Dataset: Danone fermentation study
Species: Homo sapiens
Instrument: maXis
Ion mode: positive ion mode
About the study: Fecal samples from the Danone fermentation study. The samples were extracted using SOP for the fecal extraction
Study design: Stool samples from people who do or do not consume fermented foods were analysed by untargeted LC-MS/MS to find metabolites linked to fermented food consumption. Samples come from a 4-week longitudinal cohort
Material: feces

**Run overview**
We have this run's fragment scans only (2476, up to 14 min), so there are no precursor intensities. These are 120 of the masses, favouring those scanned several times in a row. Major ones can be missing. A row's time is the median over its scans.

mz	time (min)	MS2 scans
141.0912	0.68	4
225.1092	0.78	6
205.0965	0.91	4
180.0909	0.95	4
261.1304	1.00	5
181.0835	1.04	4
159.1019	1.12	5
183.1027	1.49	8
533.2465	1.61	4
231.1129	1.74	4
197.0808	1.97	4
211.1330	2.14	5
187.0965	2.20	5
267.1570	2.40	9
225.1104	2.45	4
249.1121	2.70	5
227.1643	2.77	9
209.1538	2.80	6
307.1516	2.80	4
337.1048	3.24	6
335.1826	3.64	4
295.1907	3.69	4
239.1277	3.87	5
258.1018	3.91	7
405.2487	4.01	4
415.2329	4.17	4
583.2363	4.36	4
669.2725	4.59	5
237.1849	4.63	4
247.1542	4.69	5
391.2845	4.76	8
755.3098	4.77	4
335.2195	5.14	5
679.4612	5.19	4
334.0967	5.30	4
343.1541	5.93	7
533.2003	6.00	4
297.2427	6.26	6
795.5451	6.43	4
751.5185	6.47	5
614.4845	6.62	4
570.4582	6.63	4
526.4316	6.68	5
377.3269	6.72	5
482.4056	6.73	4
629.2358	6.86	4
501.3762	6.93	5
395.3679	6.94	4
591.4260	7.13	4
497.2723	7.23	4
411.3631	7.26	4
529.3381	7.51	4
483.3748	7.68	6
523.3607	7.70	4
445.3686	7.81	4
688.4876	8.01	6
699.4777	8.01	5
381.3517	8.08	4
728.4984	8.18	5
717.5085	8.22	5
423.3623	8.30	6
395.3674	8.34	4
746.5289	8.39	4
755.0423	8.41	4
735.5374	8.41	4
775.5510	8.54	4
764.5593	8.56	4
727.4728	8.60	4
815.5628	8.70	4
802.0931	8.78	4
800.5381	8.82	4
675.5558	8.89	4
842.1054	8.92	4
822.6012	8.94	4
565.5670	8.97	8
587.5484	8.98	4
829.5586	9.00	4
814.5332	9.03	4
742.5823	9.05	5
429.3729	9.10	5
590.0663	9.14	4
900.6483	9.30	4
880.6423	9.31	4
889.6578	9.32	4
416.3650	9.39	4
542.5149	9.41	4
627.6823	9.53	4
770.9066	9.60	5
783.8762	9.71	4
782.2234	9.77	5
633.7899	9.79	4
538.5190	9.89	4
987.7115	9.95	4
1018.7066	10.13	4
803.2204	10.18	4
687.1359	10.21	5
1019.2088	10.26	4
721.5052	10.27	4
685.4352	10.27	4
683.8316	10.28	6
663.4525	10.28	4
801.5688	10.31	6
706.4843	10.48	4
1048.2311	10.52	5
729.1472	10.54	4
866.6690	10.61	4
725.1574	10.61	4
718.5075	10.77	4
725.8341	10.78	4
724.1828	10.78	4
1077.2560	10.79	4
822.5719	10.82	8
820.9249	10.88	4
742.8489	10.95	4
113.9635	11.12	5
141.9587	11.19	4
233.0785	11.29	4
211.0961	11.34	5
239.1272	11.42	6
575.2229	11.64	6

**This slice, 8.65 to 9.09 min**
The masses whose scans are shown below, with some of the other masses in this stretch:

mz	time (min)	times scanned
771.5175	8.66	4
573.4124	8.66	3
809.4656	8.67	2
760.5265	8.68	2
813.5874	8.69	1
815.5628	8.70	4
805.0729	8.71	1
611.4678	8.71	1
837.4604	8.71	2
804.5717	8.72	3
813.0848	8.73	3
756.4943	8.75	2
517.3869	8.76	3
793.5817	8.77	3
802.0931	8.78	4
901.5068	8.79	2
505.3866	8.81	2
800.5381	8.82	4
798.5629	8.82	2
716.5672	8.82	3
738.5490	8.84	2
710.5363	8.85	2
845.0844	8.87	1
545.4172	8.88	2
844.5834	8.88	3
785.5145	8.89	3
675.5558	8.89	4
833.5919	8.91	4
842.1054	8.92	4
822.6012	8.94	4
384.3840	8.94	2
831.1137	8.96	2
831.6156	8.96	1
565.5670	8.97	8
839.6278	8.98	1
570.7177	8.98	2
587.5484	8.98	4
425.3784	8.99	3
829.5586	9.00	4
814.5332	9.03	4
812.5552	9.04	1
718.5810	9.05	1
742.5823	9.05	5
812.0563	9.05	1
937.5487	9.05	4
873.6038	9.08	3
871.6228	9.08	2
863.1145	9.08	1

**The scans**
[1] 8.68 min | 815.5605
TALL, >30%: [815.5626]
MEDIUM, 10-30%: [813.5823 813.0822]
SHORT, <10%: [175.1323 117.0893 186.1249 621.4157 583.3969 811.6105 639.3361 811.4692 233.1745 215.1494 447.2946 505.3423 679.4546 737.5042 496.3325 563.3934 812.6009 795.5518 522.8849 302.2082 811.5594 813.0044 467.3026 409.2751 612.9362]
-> Best ion formula, uncertain: C42H82NNaO10P+. What was isolated is the M+1 isotope of that ion.

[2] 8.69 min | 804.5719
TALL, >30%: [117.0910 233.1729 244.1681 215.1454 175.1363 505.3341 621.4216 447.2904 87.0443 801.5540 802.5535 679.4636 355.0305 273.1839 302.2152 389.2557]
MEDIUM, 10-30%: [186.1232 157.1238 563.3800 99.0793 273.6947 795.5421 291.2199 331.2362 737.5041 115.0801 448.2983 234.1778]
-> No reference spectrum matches. No formula scored well. By mass alone: 117.0910 C6H13O2+, 87.0443 C4H7O2+.

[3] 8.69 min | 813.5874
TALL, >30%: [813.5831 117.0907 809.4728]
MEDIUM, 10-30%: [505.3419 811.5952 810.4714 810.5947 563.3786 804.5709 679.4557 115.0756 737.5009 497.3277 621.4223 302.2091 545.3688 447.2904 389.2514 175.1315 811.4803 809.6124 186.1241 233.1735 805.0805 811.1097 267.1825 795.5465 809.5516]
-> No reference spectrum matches. No formula scored well. By mass alone: 115.0756 C6H11O2+.

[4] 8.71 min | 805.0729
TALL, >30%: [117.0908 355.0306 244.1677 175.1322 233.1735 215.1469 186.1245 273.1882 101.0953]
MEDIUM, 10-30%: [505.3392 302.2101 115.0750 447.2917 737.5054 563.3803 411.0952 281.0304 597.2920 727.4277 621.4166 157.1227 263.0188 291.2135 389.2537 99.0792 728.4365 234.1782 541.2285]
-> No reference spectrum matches. No formula scored well. By mass alone: 157.1227 C9H17O2+, 117.0908 C6H13O2+.

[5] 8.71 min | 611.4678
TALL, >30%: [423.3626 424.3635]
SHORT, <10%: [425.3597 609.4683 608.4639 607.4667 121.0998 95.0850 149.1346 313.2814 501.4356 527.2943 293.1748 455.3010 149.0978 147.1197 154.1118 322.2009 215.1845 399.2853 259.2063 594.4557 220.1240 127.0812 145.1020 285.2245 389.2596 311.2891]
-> Likely formula C39H62O5 ([M+H]+, ion C39H63O5+). Likely class: Prenol lipids. This scan alone may not settle the call.
Fragment ions: 423.3626 = C30H47O+; 293.1748 = C17H25O4+; 95.0850 = C7H11+

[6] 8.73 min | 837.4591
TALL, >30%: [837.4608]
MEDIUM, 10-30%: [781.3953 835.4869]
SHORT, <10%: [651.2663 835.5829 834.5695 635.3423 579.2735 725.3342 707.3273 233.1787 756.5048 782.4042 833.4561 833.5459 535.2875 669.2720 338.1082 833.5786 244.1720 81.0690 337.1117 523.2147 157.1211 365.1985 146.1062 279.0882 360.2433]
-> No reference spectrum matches. No formula scored well. Mass differences fit C4H8 to 781.3953. By mass alone: 81.0690 C6H9+.

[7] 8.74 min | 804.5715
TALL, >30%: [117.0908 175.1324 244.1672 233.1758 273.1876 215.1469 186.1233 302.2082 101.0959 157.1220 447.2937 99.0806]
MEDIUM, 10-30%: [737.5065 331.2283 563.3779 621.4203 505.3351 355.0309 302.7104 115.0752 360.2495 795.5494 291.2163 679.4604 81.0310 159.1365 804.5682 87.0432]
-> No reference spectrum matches. No formula scored well. By mass alone: 157.1220 C9H17O2+, 115.0752 C6H11O2+, 101.0959 C6H13O+, 99.0806 C6H11O+.

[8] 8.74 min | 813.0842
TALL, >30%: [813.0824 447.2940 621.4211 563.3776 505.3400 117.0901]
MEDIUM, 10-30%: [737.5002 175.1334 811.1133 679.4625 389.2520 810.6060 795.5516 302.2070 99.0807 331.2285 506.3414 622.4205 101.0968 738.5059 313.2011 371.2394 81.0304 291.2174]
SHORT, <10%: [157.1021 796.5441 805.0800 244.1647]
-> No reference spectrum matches. No formula scored well. By mass alone: 101.0968 C6H13O+, 99.0807 C6H11O+.

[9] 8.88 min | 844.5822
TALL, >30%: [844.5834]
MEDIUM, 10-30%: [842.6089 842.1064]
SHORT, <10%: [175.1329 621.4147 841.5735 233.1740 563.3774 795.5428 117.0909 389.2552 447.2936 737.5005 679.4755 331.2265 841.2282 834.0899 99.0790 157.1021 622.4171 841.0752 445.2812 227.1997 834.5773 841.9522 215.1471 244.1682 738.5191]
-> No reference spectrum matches. No formula scored well. By mass alone: 117.0909 C6H13O2+.

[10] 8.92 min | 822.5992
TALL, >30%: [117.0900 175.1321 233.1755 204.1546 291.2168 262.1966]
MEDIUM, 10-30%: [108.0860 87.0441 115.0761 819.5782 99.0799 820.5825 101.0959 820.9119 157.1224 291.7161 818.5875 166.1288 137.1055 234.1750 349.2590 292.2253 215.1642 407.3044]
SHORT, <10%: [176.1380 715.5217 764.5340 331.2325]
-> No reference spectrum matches. No formula scored well. By mass alone: 157.1224 C9H17O2+, 101.0959 C6H13O+, 87.0441 C4H7O2+.

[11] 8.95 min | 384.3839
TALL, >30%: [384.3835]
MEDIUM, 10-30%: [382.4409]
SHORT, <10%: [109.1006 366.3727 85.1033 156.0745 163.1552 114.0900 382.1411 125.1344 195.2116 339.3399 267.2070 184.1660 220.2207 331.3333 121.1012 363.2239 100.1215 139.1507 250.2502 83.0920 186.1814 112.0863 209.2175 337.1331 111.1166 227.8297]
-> Composition C24H50NO2+; not identified further.

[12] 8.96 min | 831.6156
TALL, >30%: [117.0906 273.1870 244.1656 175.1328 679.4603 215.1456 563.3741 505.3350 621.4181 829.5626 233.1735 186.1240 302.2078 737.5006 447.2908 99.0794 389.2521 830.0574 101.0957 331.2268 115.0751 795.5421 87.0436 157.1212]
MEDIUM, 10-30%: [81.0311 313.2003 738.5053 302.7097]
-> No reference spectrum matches. No formula scored well. By mass alone: 115.0751 C6H11O2+, 87.0436 C4H7O2+.

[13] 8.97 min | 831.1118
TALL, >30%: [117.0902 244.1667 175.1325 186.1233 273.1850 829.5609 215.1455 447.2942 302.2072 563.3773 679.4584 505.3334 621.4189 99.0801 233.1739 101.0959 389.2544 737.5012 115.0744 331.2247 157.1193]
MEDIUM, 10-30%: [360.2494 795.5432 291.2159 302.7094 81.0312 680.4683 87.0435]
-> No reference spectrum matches. No formula scored well. By mass alone: 101.0959 C6H13O+, 87.0435 C4H7O2+.

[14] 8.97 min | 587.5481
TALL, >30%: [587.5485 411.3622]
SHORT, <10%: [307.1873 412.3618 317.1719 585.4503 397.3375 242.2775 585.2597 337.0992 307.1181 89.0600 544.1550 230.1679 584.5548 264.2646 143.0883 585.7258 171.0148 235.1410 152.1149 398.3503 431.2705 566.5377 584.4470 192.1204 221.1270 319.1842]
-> Composition C36H72N2NaO2+; not identified further. This ion alone may not settle the call.

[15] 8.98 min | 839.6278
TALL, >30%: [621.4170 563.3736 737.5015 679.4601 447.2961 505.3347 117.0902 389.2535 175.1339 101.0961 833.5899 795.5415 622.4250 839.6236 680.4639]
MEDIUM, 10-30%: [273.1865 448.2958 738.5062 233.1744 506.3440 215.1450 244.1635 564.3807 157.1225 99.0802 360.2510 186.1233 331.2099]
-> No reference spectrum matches. No formula scored well. By mass alone: 157.1225 C9H17O2+, 101.0961 C6H13O+, 99.0802 C6H11O+.

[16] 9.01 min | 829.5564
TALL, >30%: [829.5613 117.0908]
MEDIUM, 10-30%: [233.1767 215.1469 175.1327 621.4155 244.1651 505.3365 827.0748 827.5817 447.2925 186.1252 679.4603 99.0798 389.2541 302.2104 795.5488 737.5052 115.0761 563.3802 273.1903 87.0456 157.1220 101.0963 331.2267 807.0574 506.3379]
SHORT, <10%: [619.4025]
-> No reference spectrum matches. No formula scored well. By mass alone: 117.0908 C6H13O2+, 101.0963 C6H13O+.

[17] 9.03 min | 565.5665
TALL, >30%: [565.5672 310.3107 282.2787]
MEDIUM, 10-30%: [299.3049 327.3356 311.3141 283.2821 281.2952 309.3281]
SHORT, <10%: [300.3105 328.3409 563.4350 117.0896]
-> Likely N-[2-(hexadecanoylamino)ethyl]octadecanamide, CCCCCCCCCCCCCCCCCC(=O)NCCNC(=O)CCCCCCCCCCCCCCC or a close isomer (C36H72N2O2, [M+H]+). Likely class: Fatty Acyls.
Fragment ions: 565.5672 = C36H73N2O2+ precursor; 327.3356 = C20H43N2O+; 310.3107 = C20H40NO+; 299.3049 = C18H39N2O+; 282.2787 = C18H36NO+; 281.2952 = C18H37N2+

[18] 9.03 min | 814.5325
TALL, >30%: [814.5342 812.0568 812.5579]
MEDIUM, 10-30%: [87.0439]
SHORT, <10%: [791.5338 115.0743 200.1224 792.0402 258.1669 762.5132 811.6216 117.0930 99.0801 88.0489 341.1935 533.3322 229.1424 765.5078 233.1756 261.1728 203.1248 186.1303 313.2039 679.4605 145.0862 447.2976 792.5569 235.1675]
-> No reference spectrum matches. No formula scored well. By mass alone: 145.0862 C7H13O3+, 87.0439 C4H7O2+.

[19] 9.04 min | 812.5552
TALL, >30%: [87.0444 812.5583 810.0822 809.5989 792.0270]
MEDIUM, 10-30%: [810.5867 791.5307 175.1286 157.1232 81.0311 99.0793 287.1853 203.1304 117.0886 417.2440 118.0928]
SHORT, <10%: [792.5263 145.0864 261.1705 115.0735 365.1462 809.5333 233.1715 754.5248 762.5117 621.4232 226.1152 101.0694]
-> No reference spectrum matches. No formula scored well. By mass alone: 145.0864 C7H13O3+, 87.0444 C4H7O2+.

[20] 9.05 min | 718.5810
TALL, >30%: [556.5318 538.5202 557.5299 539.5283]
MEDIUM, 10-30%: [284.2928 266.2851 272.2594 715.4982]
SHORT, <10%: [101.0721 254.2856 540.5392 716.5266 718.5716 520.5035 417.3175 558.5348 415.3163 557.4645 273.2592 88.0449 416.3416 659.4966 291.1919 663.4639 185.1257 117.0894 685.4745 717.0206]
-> Tentatively the lipid HexCer 34:0;O3 (C40H79NO9, [M+H]+).
Fragment ions: 557.5299 = C38H69O2+; 556.5318 = C34H70NO4+; 538.5202 = C34H68NO3+; 272.2594 = C16H34NO2+; 266.2851 = C18H36N+

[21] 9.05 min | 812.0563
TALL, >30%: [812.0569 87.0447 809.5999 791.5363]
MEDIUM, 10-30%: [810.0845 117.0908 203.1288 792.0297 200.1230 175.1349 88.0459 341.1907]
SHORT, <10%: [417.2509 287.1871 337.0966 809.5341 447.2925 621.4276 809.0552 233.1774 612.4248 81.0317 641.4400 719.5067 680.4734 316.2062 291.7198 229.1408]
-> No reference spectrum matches. No formula scored well. By mass alone: 117.0908 C6H13O2+, 87.0447 C4H7O2+.

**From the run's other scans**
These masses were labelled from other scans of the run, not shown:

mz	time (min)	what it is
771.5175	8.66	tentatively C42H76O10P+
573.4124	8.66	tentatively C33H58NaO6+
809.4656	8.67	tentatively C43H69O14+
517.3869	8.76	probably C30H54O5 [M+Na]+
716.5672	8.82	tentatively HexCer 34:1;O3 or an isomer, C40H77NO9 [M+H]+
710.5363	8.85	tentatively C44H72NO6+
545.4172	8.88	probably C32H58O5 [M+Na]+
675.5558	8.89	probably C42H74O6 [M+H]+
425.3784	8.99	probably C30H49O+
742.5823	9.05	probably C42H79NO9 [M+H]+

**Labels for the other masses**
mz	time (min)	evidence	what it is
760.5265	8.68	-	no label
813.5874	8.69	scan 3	no label
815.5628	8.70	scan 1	perhaps an isotope peak of C42H82NNaO10P+
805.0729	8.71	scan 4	no label
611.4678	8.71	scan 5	probably C39H62O5 [M+H]+
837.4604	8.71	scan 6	no label
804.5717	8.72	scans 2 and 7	no label
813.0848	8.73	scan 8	no label
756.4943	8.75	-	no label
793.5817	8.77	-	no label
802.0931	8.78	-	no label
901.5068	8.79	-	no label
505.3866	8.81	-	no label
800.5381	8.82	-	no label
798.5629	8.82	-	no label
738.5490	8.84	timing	probably [M+Na]+ of the molecule that gives 716.5672 (tentatively HexCer 34:1;O3 or an isomer)
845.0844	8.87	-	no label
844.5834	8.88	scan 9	no label
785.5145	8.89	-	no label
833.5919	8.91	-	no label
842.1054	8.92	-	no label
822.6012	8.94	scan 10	no label
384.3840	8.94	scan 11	probably C24H50NO2+
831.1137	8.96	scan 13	no label
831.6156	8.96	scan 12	no label
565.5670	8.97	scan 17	likely N-[2-(hexadecanoylamino)ethyl]octadecanamide or an isomer, C36H72N2O2 [M+H]+, usually a lab contaminant
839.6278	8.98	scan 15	no label
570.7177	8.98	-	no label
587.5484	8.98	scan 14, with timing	probably [M+Na]+ of the molecule that gives 565.5670 (likely N-[2-(hexadecanoylamino)ethyl]octadecanamide or an isomer), usually a lab contaminant
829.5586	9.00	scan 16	no label
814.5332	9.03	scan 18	no label
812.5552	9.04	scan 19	no label
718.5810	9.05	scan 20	tentatively HexCer 34:0;O3, C40H79NO9 [M+H]+
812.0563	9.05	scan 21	no label
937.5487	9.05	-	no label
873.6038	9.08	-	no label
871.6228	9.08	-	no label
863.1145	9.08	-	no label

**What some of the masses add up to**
- At 8.82 min, 2 masses probably come from one molecule, tentatively HexCer 34:1;O3 or an isomer (C40H77NO9): 716.5672 [M+H]+ and 738.5490 [M+Na]+.
- At 8.97 min, 2 masses probably come from one molecule, likely N-[2-(hexadecanoylamino)ethyl]octadecanamide or an isomer (C36H72N2O2), usually a lab contaminant: 565.5670 [M+H]+ and 587.5484 [M+Na]+.